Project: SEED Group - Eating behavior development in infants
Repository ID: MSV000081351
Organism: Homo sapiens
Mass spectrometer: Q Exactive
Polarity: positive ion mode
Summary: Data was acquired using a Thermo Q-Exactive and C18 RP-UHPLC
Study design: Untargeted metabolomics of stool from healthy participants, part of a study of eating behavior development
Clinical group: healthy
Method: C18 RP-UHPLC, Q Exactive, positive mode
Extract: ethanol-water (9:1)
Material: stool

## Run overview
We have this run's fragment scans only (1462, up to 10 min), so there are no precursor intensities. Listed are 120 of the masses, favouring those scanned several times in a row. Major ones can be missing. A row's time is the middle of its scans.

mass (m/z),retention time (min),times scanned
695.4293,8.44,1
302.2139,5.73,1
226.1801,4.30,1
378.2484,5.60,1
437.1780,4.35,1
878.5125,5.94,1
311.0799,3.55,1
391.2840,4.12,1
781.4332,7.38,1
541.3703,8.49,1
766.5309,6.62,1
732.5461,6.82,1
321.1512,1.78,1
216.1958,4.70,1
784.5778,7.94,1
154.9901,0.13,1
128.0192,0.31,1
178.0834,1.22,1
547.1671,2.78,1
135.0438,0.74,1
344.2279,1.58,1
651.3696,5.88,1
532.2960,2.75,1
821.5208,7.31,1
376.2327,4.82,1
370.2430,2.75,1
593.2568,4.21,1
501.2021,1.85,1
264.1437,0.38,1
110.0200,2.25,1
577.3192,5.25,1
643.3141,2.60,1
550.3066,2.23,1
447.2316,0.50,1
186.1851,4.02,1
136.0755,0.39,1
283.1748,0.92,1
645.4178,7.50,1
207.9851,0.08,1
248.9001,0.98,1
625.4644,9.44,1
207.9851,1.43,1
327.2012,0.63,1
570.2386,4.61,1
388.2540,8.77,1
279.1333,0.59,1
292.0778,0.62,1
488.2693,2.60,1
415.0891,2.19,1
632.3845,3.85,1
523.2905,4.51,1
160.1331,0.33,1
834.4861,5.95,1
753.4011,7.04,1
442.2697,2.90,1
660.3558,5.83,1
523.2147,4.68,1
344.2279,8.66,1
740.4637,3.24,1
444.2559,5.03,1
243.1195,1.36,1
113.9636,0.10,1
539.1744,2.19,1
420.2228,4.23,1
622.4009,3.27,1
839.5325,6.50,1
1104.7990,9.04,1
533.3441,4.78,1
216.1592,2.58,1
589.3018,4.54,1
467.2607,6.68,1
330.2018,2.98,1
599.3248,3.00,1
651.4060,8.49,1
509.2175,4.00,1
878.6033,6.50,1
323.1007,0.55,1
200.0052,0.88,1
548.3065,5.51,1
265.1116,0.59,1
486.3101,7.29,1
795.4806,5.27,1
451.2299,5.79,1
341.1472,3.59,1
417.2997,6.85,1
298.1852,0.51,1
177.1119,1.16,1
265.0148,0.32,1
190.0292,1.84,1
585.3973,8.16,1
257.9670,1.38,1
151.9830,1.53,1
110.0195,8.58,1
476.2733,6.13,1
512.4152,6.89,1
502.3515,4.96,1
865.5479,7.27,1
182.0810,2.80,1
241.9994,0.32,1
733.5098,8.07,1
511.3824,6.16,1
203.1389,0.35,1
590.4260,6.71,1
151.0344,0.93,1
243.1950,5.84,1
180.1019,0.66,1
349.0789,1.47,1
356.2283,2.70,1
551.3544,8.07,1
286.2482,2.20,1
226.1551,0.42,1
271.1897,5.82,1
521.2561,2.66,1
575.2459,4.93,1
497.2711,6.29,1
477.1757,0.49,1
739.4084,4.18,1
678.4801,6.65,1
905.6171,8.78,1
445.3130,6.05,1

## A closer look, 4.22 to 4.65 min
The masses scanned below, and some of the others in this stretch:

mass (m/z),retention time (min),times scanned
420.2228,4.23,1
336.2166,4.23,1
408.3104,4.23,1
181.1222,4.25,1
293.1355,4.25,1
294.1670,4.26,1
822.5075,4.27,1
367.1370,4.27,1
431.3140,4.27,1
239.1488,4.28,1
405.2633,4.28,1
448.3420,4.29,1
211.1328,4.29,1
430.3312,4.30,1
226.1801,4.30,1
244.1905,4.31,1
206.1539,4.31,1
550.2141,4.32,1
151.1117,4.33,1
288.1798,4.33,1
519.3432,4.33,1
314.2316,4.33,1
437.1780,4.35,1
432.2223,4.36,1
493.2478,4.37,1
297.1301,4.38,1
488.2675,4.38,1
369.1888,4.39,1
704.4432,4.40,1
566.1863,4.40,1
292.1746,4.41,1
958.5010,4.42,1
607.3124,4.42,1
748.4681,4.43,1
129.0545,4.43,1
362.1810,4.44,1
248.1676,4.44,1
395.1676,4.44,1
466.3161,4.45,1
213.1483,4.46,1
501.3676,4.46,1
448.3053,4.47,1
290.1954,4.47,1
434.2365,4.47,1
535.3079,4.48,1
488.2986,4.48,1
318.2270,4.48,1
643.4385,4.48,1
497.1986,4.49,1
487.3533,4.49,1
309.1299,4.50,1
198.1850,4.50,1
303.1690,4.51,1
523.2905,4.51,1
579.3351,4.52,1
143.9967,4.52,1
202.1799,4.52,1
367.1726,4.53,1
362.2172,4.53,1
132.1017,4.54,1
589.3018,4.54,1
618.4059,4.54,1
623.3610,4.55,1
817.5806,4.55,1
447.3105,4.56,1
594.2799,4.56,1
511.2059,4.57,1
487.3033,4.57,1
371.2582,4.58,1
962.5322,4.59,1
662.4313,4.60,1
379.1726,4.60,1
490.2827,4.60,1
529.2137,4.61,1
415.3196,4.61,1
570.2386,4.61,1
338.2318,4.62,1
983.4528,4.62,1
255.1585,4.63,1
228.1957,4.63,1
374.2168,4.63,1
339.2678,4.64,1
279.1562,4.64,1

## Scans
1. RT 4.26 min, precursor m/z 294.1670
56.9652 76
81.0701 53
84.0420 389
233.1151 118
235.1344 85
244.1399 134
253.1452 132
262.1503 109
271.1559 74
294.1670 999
Tentative composition C14H25NNaO4+.

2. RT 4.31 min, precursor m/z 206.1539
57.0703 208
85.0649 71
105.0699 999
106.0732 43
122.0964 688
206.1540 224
C13H20NO+; most likely C13H19NO as [M+H]+. No structure assigned.
Ranked candidates for C13H19NO [M+H]+: N-(2-phenylethyl)pentanamide, CCCCC(=O)NCCc1ccccc1 19%; 3-methyl-n-(2-phenylethyl)butanamide, CC(C)CC(=O)NCCc1ccccc1 19%; 2-Methylbutyric acid 2-phenylethylamide, CCC(C)C(=O)NCCc1ccccc1 3%; something else 59%
Fragment ions: 57.0703 = C4H9+ loss of C9H11NO; 85.0649 = C5H9O+ loss of C8H11N; 105.0699 = C8H9+ loss of C5H11NO; 122.0964 = C8H12N+ loss of C5H8O; 206.1540 = precursor

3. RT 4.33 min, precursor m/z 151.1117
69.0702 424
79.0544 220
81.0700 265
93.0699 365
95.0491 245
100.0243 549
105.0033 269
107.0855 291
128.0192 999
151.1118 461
Composition C10H15O+; not identified further.

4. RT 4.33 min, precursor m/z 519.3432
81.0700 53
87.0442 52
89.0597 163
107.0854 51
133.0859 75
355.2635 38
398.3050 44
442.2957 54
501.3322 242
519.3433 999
Tentative composition C29H47N2O6+.
Fragment ions: 81.0700 = C6H9+; 87.0442 = C4H7O2+; 107.0854 = C8H11+; 355.2635 = C24H35O2+ loss of C5H12N2O4; 398.3050 = C26H40NO2+ loss of C3H7NO4; 442.2957 = C27H40NO4+ loss of C2H7NO2; 501.3322 = C29H45N2O5+ loss of H2O; 519.3433 = precursor

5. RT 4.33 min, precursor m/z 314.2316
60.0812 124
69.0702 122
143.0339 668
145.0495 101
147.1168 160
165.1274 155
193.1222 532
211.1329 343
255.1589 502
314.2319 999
C17H32NO4+; most likely C17H32NO4 as [M]+. No structure assigned.
Fragment ions: 60.0812 = C3H10N+; 69.0702 = C5H9+; 143.0339 = C6H7O4+ loss of C11H25N; 145.0495 = C6H9O4+ loss of C11H23N; 147.1168 = C11H15+; 165.1274 = C11H17O+ loss of C6H15NO3; 211.1329 = C12H19O3+ loss of C5H13NO; 255.1589 = C14H23O4+ loss of C3H9N; 314.2319 = precursor

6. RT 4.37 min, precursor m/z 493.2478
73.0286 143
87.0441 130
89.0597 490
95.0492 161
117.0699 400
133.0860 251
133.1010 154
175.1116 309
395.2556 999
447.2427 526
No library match. Formula candidates: C24H37N4O5S+ 0.38. Neutral losses: CH2O2 to 447.2427. Fragments with one fitting formula: 117.0699 C9H9+, 95.0492 C6H7O+, 89.0597 C4H9O2+, 87.0441 C4H7O2+, 73.0286 C3H5O2+.

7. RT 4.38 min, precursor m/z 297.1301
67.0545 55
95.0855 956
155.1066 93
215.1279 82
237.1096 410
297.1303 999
C13H22NaO6+; most likely C13H22O6 as [M+Na]+. No structure assigned.
Ranked candidates for C13H22O6 [M+Na]+: (3,5-diacetyloxy-2,4-dimethylpentyl) acetate, CC(=O)OCC(C)C(OC(C)=O)C(C)COC(C)=O 5%; 2,2-bis(acetyloxymethyl)pentyl acetate, CCCC(COC(C)=O)(COC(C)=O)COC(C)=O 5%; 4,7-diacetyloxyheptyl acetate, CC(=O)OCCCC(CCCOC(C)=O)OC(C)=O 4%; something else 86%
Fragment ions: 67.0545 = C5H7+; 95.0855 = C7H11+; 155.1066 = C9H15O2+ loss of C4H7NaO4; 215.1279 = C11H19O4+ loss of C2H3NaO2; 237.1096 = C11H18NaO4+ loss of C2H4O2; 297.1303 = precursor

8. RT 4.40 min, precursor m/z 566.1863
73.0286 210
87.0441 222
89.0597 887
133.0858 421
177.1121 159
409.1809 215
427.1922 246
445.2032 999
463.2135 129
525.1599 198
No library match. No formula scored well. Fragments with one fitting formula: 89.0597 C4H9O2+, 87.0441 C4H7O2+, 73.0286 C3H5O2+.

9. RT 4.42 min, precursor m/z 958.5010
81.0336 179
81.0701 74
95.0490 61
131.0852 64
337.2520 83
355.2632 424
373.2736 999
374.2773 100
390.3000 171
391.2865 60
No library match. No formula scored well. Fragments with one fitting formula: 131.0852 C10H11+, 95.0490 C6H7O+, 81.0701 C6H9+, 81.0336 C5H5O+.

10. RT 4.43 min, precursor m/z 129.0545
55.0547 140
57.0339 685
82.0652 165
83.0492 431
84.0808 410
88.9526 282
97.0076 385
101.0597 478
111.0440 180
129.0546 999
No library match. No formula scored well. Neutral losses: H2O to 111.0440, CO to 101.0597, CH2O2 to 83.0492, C2H2O3 to 55.0547. Fragments with one fitting formula: 111.0440 C6H7O2+, 101.0597 C5H9O2+, 83.0492 C5H7O+, 57.0339 C3H5O+, 55.0547 C4H7+.

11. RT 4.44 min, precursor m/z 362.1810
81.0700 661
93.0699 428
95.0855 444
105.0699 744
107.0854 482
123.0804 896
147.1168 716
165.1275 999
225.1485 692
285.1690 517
C16H28NO8+; most likely C16H24O8 as [M+NH4]+. No structure assigned. Likely class: Carboxylic acids and derivatives. Another ion of the same compound would help confirm this.
Fragment ions: 81.0700 = C6H9+; 93.0699 = C7H9+; 95.0855 = C7H11+; 105.0699 = C8H9+; 107.0854 = C8H11+; 123.0804 = C8H11O+; 147.1168 = C11H15+; 165.1275 = C11H17O+ loss of C5H11NO7; 225.1485 = C13H21O3+ loss of C3H7NO5; 285.1690 = C15H25O5+ loss of CH3NO3

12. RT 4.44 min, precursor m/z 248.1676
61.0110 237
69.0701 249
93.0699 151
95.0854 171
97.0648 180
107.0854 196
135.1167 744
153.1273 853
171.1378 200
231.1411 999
Composition C12H26NO2S+; not identified further.
Fragment ions: 61.0110 = C2H5S+ loss of C10H21NO2; 69.0701 = C5H9+ loss of C7H17NO2S; 93.0699 = C7H9+; 95.0854 = C7H11+; 97.0648 = C6H9O+; 107.0854 = C8H11+; 135.1167 = C10H15+; 153.1273 = C10H17O+; 171.1378 = C10H19O2+ loss of C2H7NS; 231.1411 = C12H23O2S+ loss of NH3

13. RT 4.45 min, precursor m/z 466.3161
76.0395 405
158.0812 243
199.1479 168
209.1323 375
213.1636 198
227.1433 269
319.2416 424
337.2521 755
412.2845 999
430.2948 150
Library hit: glycocholic acid; C26H43NO6; [M+H]+; CC(CCC(=O)NCC(=O)O)C1CCC2C3C(O)CC4CC(O)CCC4(C)C3CC(O)C12C. No standard was run, so an isomer is possible.
Fragment ions: 76.0395 = C2H6NO2+; 158.0812 = C7H12NO3+ (piece *C(C)CCC(=O)NCC(=O)O); 199.1479 = C15H19+; 209.1323 = C16H17+; 213.1636 = C16H21+; 227.1433 = C16H19O+; 319.2416 = C24H31+; 337.2521 = C24H33O+; 412.2845 = C26H38NO3+ loss of 3 H2O; 430.2948 = C26H40NO4+ loss of 2 H2O

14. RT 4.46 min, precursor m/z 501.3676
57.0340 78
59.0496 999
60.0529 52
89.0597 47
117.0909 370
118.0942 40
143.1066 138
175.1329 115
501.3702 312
Tentative composition C30H49N2O4+.
Ranked candidates for C30H48N2O4 [M+H]+: Vicenistatin, CNC1C(O)CC(OC2CC=C(C)CC(C)=CC=CCCC(C)CNC(=O)C=CC=CC2C)OC1C 10%; something else 90%
Fragment ions: 57.0340 = C3H5O+; 59.0496 = C3H7O+; 117.0909 = C6H13O2+; 143.1066 = C8H15O2+; 175.1329 = C9H19O3+; 501.3702 = precursor

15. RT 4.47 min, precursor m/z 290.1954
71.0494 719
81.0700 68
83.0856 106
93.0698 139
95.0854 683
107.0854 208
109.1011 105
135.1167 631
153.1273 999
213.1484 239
C14H28NO5+; most likely C14H24O5 as [M+NH4]+. No structure assigned.
Fragment ions: 71.0494 = C4H7O+; 81.0700 = C6H9+; 83.0856 = C6H11+; 93.0698 = C7H9+; 95.0854 = C7H11+ loss of C7H17NO5; 107.0854 = C8H11+; 109.1011 = C8H13+ loss of C6H15NO5; 135.1167 = C10H15+; 153.1273 = C10H17O+ loss of C4H11NO4; 213.1484 = C12H21O3+ loss of C2H7NO2

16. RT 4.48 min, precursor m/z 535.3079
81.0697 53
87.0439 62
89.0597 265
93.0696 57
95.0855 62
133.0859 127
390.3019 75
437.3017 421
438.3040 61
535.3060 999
Tentative composition C24H48NaO11+. Another ion of the same compound would help confirm this.
Fragment ions: 81.0697 = C6H9+; 87.0439 = C4H7O2+; 89.0597 = C4H9O2+; 93.0696 = C7H9+; 95.0855 = C7H11+; 535.3060 = precursor

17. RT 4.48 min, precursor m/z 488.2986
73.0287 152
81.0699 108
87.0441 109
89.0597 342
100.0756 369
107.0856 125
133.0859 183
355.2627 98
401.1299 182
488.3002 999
Comes out with scan 13, and the two masses fit one molecule, C26H43NO6, as [M+H]+ there and [M+Na]+ here. That would make the ion C26H43NNaO6+.
Fragment ions: 73.0287 = C3H5O2+; 81.0699 = C6H9+; 87.0441 = C4H7O2+; 100.0756 = C5H10NO+; 107.0856 = C8H11+; 355.2627 = C24H35O2+; 488.3002 = precursor

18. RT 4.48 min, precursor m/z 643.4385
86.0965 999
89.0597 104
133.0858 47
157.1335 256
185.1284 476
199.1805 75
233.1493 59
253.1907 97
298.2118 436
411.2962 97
C31H59N6O8+; most likely C31H58N6O8 as [M+H]+. No structure assigned.
Fragment ions: 86.0965 = C5H12N+; 157.1335 = C8H17N2O+; 185.1284 = C9H17N2O2+; 199.1805 = C11H23N2O+; 233.1493 = C10H21N2O4+; 253.1907 = C14H25N2O2+; 298.2118 = C15H28N3O3+

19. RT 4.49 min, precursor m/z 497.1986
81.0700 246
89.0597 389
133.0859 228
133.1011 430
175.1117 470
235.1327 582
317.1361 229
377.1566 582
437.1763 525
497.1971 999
Tentative composition C22H34NaO11+.
Fragment ions: 81.0700 = C6H9+; 89.0597 = C4H9O2+; 175.1117 = C12H15O+; 235.1327 = C14H19O3+; 317.1361 = C16H22NaO5+ loss of C6H12O6; 377.1566 = C18H26NaO7+ loss of C4H8O4; 437.1763 = C20H30NaO9+ loss of C2H4O2; 497.1971 = precursor

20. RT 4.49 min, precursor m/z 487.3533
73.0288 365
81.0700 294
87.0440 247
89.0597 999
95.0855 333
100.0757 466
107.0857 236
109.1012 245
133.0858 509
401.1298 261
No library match. No formula scored well. Fragments with one fitting formula: 109.1012 C8H13+, 107.0857 C8H11+, 100.0757 C5H10NO+, 95.0855 C7H11+, 89.0597 C4H9O2+, 87.0440 C4H7O2+, 81.0700 C6H9+, 73.0288 C3H5O2+.

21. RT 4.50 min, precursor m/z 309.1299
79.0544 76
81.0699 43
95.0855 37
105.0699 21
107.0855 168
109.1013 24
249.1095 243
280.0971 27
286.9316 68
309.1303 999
Tentative composition C14H22NaO6+.
Fragment ions: 79.0544 = C6H7+; 81.0699 = C6H9+; 95.0855 = C7H11+; 105.0699 = C8H9+; 107.0855 = C8H11+; 109.1013 = C8H13+; 249.1095 = C12H18NaO4+ loss of C2H4O2; 309.1303 = precursor

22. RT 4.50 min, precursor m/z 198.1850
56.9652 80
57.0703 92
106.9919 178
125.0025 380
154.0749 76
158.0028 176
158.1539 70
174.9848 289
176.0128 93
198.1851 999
Tentative composition C12H24NO+.

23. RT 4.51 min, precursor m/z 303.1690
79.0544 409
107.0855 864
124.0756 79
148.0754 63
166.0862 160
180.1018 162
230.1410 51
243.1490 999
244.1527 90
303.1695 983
C17H23N2O3+; most likely C17H22N2O3 as [M+H]+. No structure assigned. This scan alone may not settle the call.
Ranked candidates for C17H22N2O3 [M+H]+: CCC1=C(C)C(=O)NC1=Cc1[nH]c(C)c(CCC(=O)O)c1C 29%; CCC1=C(CC)C(=Cc2[nH]cc(CCC(=O)O)c2C)NC1=O 3%; something else 68%
Fragment ions: 79.0544 = C6H7+; 107.0855 = C8H11+ loss of C9H12N2O3; 124.0756 = C7H10NO+ loss of C10H13NO2; 148.0754 = C9H10NO+ loss of C8H13NO2; 166.0862 = C9H12NO2+ loss of C8H11NO; 180.1018 = C10H14NO2+ loss of C7H9NO; 243.1490 = C15H19N2O+ loss of C2H4O2; 303.1695 = precursor

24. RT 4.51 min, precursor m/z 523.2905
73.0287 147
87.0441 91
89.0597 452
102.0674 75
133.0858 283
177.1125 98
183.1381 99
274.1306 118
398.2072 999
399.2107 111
Tentative composition C23H48NaO9S+. The call may need more than this one scan. Much of the strong signal is not assigned to this ion.

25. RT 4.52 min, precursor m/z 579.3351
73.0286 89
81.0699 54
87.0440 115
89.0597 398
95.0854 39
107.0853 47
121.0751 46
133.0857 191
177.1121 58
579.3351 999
Tentatively CCCCCC(=O)OCCOCCOCCOCCOCCOCCOCCOCCOCCOCCO (C26H52O12, [M+Na]+). Another ion of the same compound would help confirm this.
Fragment ions: 73.0286 = C3H5O2+; 81.0699 = C6H9+; 87.0440 = C4H7O2+; 89.0597 = C4H9O2+; 95.0854 = C7H11+; 107.0853 = C8H11+; 177.1121 = C8H17O4+; 579.3351 = precursor

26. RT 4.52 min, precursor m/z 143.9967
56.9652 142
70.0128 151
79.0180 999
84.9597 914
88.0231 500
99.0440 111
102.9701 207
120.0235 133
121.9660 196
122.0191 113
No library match. No formula scored well. Fragments with one fitting formula: 79.0180 C5H3O+.

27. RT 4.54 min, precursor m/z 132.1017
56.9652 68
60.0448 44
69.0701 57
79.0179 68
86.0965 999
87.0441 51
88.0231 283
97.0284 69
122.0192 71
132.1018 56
[M+H]+ of C6H13NO2; a weak lead is Leucine, CC(C)CC(N)C(=O)O or something close to it.
Fragment ions: 60.0448 = C2H6NO+ loss of C4H8O; 69.0701 = C5H9+ loss of CH5NO2; 86.0965 = C5H12N+ loss of CH2O2; 87.0441 = C4H7O2+ loss of C2H7N; 132.1018 = precursor

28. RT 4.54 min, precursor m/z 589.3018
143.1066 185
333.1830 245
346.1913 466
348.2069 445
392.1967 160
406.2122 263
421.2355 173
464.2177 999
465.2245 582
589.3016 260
C33H41N4O6+; most likely C33H40N4O6 as [M+H]+. No structure assigned.
Ranked candidates for C33H40N4O6 [M+H]+: CC=C1C(=CC2=NC(=Cc3[nH]c(CC4NC(=O)C(CC)=C4C)c(C)c3CCC(=O)O)C(CCC(=O)O)=C2C)NC(=O)C1C (in silico) 10%; something else 90%
Fragment ions: 143.1066 = C8H15O2+; 333.1830 = C21H23N3O+•; 346.1913 = C22H24N3O+; 348.2069 = C22H26N3O+; 392.1967 = C23H26N3O3+ loss of C10H15NO3; 406.2122 = C24H28N3O3+ loss of C9H13NO3; 464.2177 = C26H30N3O5+ loss of C7H11NO; 465.2245 = C26H31N3O5+•; 589.3016 = precursor

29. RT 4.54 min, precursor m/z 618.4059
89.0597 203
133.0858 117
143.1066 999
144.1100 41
Likely CCCCCC(=O)OCCOCCOCCOCCOCCOCCOCCOCCOCCOCCOCCO (C28H56O13, [M+NH4]+).
Ranked candidates for C28H56O13 [M+NH4]+: CCCCCC(=O)OCCOCCOCCOCCOCCOCCOCCOCCOCCOCCOCCO 72%; CCC(C)(C)C(=O)OCCOCCOCCOCCOCCOCCOCCOCCOCCOCCOCCO 3%; something else 25%
Fragment ions: 89.0597 = C4H9O2+ (piece *CCOCCO); 143.1066 = C8H15O2+ (piece *CCOC(=O)CCCCC)

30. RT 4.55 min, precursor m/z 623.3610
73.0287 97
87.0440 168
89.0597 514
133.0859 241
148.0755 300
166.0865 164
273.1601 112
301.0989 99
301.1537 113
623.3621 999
Appears at about the same time as scan 29, and together they fit one molecule, C28H56O13, as [M+NH4]+ there and [M+Na]+ here. Tentatively CCCCCC(=O)OCCOCCOCCOCCOCCOCCOCCOCCOCCOCCOCCO (C28H56O13, [M+Na]+). Another ion of the same compound would help confirm this.
Fragment ions: 73.0287 = C3H5O2+; 87.0440 = C4H7O2+; 89.0597 = C4H9O2+; 623.3621 = precursor

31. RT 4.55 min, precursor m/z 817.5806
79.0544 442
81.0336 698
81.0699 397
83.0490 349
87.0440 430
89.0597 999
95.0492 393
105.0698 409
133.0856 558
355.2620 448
Tentative composition C48H81O10+.
Fragment ions: 79.0544 = C6H7+; 81.0336 = C5H5O+; 81.0699 = C6H9+; 83.0490 = C5H7O+; 87.0440 = C4H7O2+; 95.0492 = C6H7O+; 105.0698 = C8H9+; 355.2620 = C24H35O2+

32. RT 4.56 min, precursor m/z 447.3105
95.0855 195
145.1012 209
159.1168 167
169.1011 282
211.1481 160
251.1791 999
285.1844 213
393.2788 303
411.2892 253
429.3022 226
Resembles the [M+H-H2O]+ spectrum of Varanic acid (CC(CCC(O)C(C)C(=O)O)C1CCC2C3C(O)CC4CC(O)CCC4(C)C3CC(O)C12C, m/z 449.3262); the precursor differs by -H2. Ion formula C27H43O5+. The scaffold is a hypothesis.
Fragment ions: 145.1012 = C11H13+; 159.1168 = C12H15+; 169.1011 = C13H13+; 211.1481 = C16H19+; 285.1844 = C19H25O2+ loss of C8H18O3; 393.2788 = C27H37O2+ loss of 3 H2O; 411.2892 = C27H39O3+ loss of 2 H2O

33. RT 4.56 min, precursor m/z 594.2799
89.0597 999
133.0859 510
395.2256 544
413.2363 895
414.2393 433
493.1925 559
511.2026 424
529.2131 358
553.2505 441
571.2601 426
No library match. No formula scored well. Fragments with one fitting formula: 89.0597 C4H9O2+.

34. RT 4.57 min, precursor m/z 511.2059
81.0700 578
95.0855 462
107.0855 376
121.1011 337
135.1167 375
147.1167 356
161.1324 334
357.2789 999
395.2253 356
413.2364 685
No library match. No formula scored well. Fragments with one fitting formula: 161.1324 C12H17+, 147.1167 C11H15+, 135.1167 C10H15+, 121.1011 C9H13+, 107.0855 C8H11+, 95.0855 C7H11+, 81.0700 C6H9+.

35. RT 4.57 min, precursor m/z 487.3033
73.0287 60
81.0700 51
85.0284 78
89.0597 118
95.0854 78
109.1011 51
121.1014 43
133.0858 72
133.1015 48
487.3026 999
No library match. No formula scored well. Fragments with one fitting formula: 121.1014 C9H13+, 109.1011 C8H13+, 95.0854 C7H11+, 89.0597 C4H9O2+, 85.0284 C4H5O2+, 81.0700 C6H9+, 73.0287 C3H5O2+.

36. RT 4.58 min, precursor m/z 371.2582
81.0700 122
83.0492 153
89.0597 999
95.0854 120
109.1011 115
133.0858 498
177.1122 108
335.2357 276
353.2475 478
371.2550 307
C24H35O3+; most likely C24H38O5 as [M+H-2H2O]+. No structure assigned.
Fragment ions: 81.0700 = C6H9+; 83.0492 = C5H7O+; 95.0854 = C7H11+; 109.1011 = C8H13+; 335.2357 = C24H31O+ loss of 2 H2O; 353.2475 = C24H33O2+ loss of H2O; 371.2550 = precursor

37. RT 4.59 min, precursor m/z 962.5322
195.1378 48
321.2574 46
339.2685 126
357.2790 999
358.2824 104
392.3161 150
[2M+NH4]+ of C24H40O7S; probably CC(CCC(=O)O)C1CCC2C3CCC4CC(OS(=O)(=O)O)CCC4(C)C3CC(O)C12C or a near isomer. Likely class: Steroids and steroid derivatives. Another ion of the same compound would help confirm this.
Fragment ions: 195.1378 = C12H19O2+; 321.2574 = C24H33+; 339.2685 = C24H35O+; 357.2790 = C24H37O2+; 392.3161 = C24H42NO3+

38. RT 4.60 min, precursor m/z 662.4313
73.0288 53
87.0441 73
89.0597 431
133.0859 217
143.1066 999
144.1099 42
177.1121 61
Likely CCCCCC(=O)OCCOCCOCCOCCOCCOCCOCCOCCOCCOCCOCCOCCO (C30H60O14, [M+NH4]+).
Ranked candidates for C30H60O14 [M+NH4]+: CCCCCC(=O)OCCOCCOCCOCCOCCOCCOCCOCCOCCOCCOCCOCCO 74%; something else 26%
Fragment ions: 73.0288 = C3H5O2+; 87.0441 = C4H7O2+; 89.0597 = C4H9O2+ (piece *CCOCCO); 143.1066 = C8H15O2+ (piece *CCOC(=O)CCCCC); 177.1121 = C8H17O4+ (piece *CCOCCOCCOCCO)

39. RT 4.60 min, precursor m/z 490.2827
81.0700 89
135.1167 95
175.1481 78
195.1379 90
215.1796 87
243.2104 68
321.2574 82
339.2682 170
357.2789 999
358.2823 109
Elutes with scan 37, and the two masses fit one molecule, C24H40O7S, as [2M+NH4]+ there and [M+NH4]+ here. That would make the ion C24H44NO7S+.

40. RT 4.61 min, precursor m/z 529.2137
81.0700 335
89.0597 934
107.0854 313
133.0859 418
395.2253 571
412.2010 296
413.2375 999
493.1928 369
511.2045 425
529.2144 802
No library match. No formula scored well. Neutral losses: H2O to 511.2045, 2 H2O to 493.1928. Fragments with one fitting formula: 107.0854 C8H11+, 89.0597 C4H9O2+, 81.0700 C6H9+.

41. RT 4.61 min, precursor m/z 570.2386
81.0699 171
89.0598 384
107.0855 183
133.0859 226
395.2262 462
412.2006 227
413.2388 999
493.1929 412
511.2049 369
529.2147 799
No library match. No formula scored well. Fragments with one fitting formula: 107.0855 C8H11+, 89.0598 C4H9O2+, 81.0699 C6H9+.

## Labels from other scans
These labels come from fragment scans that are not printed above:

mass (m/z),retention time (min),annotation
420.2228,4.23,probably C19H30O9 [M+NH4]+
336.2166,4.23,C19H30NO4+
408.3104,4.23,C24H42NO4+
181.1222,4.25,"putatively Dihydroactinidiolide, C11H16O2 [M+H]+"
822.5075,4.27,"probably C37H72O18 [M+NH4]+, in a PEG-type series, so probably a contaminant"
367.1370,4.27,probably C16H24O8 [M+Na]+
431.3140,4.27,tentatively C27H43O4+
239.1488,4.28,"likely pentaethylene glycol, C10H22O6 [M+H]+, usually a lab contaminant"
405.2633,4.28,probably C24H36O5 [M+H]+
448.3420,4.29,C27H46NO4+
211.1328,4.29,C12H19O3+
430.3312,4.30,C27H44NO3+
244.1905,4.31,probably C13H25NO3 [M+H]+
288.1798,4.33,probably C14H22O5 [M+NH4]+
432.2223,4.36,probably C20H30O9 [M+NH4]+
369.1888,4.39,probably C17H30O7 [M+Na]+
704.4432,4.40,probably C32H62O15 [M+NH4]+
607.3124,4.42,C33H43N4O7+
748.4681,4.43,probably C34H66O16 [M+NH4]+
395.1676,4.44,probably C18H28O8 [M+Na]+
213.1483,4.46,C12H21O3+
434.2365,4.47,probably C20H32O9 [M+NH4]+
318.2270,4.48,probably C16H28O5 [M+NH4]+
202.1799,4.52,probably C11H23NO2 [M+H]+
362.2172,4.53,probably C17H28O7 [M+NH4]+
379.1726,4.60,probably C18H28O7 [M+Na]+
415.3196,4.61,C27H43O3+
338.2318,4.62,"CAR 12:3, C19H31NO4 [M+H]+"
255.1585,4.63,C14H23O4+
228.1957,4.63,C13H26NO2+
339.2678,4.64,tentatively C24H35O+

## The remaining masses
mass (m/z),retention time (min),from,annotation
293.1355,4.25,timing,probably [M+Na]+ of the molecule that gives 288.1798 (C14H22O5)
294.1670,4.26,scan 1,tentatively C14H25NNaO4+
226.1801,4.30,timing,probably [M+H-H2O]+ of the molecule that gives 244.1905 (C13H25NO3)
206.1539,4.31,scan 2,probably C13H19NO [M+H]+
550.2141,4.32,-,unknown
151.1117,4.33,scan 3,probably C10H15O+
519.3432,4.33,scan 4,tentatively C29H47N2O6+
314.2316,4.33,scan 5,probably C17H32NO4 [M]+
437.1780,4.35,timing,probably [M+Na]+ of the molecule that gives 432.2223 (C20H30O9)
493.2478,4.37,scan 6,unknown
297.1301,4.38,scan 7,probably C13H22O6 [M+Na]+
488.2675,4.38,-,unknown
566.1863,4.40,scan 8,unknown
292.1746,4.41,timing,probably [M+NH4]+ of the molecule that gives 297.1301 (C13H22O6)
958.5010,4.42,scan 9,unknown
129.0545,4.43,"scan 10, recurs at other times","unknown (perhaps background, or a peak's tail)"
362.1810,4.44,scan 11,probably C16H24O8 [M+NH4]+
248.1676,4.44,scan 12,C12H26NO2S+
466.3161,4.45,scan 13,"putatively glycocholic acid, C26H43NO6 [M+H]+"
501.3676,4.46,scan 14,tentatively C30H49N2O4+
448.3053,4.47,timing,probably [M+H-H2O]+ of the molecule that gives 466.3161 (putatively glycocholic acid)
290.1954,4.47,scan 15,probably C14H24O5 [M+NH4]+
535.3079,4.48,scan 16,tentatively C24H48NaO11+
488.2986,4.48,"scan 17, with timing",probably [M+Na]+ of the molecule that gives 466.3161 (putatively glycocholic acid)
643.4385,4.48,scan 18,probably C31H58N6O8 [M+H]+
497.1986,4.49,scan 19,tentatively C22H34NaO11+
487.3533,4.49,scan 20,unknown
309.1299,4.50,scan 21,tentatively C14H22NaO6+
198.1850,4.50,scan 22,tentatively C12H24NO+
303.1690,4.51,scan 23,probably C17H22N2O3 [M+H]+
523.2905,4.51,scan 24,tentatively C23H48NaO9S+ (the spectrum may be mixed)
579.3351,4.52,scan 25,"tentatively CCCCCC(=O)OCCOCCOCCOCCOCCOCCOCCOCCOCCOCCO, C26H52O12 [M+Na]+, usually a lab contaminant"
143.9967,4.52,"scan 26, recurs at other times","unknown (perhaps background, or a peak's tail)"
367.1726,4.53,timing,probably [M+Na]+ of the molecule that gives 362.2172 (C17H28O7)
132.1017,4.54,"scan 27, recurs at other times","tentatively Leucine or an isomer, C6H13NO2 [M+H]+ (perhaps background, or a peak's tail)"
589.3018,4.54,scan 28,probably C33H40N4O6 [M+H]+
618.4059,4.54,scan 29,"likely CCCCCC(=O)OCCOCCOCCOCCOCCOCCOCCOCCOCCOCCOCCO, C28H56O13 [M+NH4]+, usually a lab contaminant"
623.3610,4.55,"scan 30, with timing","probably [M+Na]+ of the molecule that gives 618.4059 (likely CCCCCC(=O)OCCOCCOCCOCCOCCOCCOCCOCCOCCOCCOCCO), usually a lab contaminant"
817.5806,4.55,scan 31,tentatively C48H81O10+
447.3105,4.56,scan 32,C27H43O5+
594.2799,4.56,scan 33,unknown
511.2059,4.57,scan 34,unknown
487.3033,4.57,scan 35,unknown
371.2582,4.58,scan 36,probably C24H38O5 [M+H-2H2O]+
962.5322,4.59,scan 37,"likely CC(CCC(=O)O)C1CCC2C3CCC4CC(OS(=O)(=O)O)CCC4(C)C3CC(O)C12C or an isomer, C24H40O7S [2M+NH4]+"
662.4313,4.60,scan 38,"likely CCCCCC(=O)OCCOCCOCCOCCOCCOCCOCCOCCOCCOCCOCCOCCO, C30H60O14 [M+NH4]+, usually a lab contaminant"
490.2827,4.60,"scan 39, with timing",probably [M+NH4]+ of the molecule that gives 962.5322 (C24H40O7S)
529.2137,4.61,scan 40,unknown
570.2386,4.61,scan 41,unknown
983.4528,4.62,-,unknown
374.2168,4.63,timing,probably [M+NH4]+ of the molecule that gives 379.1726 (C18H28O7)
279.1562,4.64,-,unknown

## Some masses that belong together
- At 4.31 min, 2 masses probably come from one molecule, C13H25NO3: 244.1905 [M+H]+ and 226.1801 [M+H-H2O]+.
- At 4.33 min, 2 masses probably come from one molecule, C14H22O5: 288.1798 [M+NH4]+ and 293.1355 [M+Na]+.
- At 4.36 min, 2 masses probably come from one molecule, C20H30O9: 432.2223 [M+NH4]+ and 437.1780 [M+Na]+.
- At 4.38 min, 2 masses probably come from one molecule, C13H22O6: 297.1301 [M+Na]+ and 292.1746 [M+NH4]+.
- At 4.45 min, 3 masses probably come from one molecule, putatively glycocholic acid (C26H43NO6): 466.3161 [M+H]+, 488.2986 [M+Na]+ and 448.3053 [M+H-H2O]+.
- At 4.53 min, 2 masses probably come from one molecule, C17H28O7: 362.2172 [M+NH4]+ and 367.1726 [M+Na]+.
- At 4.54 min, 2 masses probably come from one molecule, likely CCCCCC(=O)OCCOCCOCCOCCOCCOCCOCCOCCOCCOCCOCCO (C28H56O13), usually a lab contaminant: 618.4059 [M+NH4]+ and 623.3610 [M+Na]+.
- At 4.59 min, 2 masses probably come from one molecule, likely CC(CCC(=O)O)C1CCC2C3CCC4CC(OS(=O)(=O)O)CCC4(C)C3CC(O)C12C or an isomer (C24H40O7S): 962.5322 [2M+NH4]+ and 490.2827 [M+NH4]+.
- At 4.60 min, 2 masses probably come from one molecule, C18H28O7: 379.1726 [M+Na]+ and 374.2168 [M+NH4]+.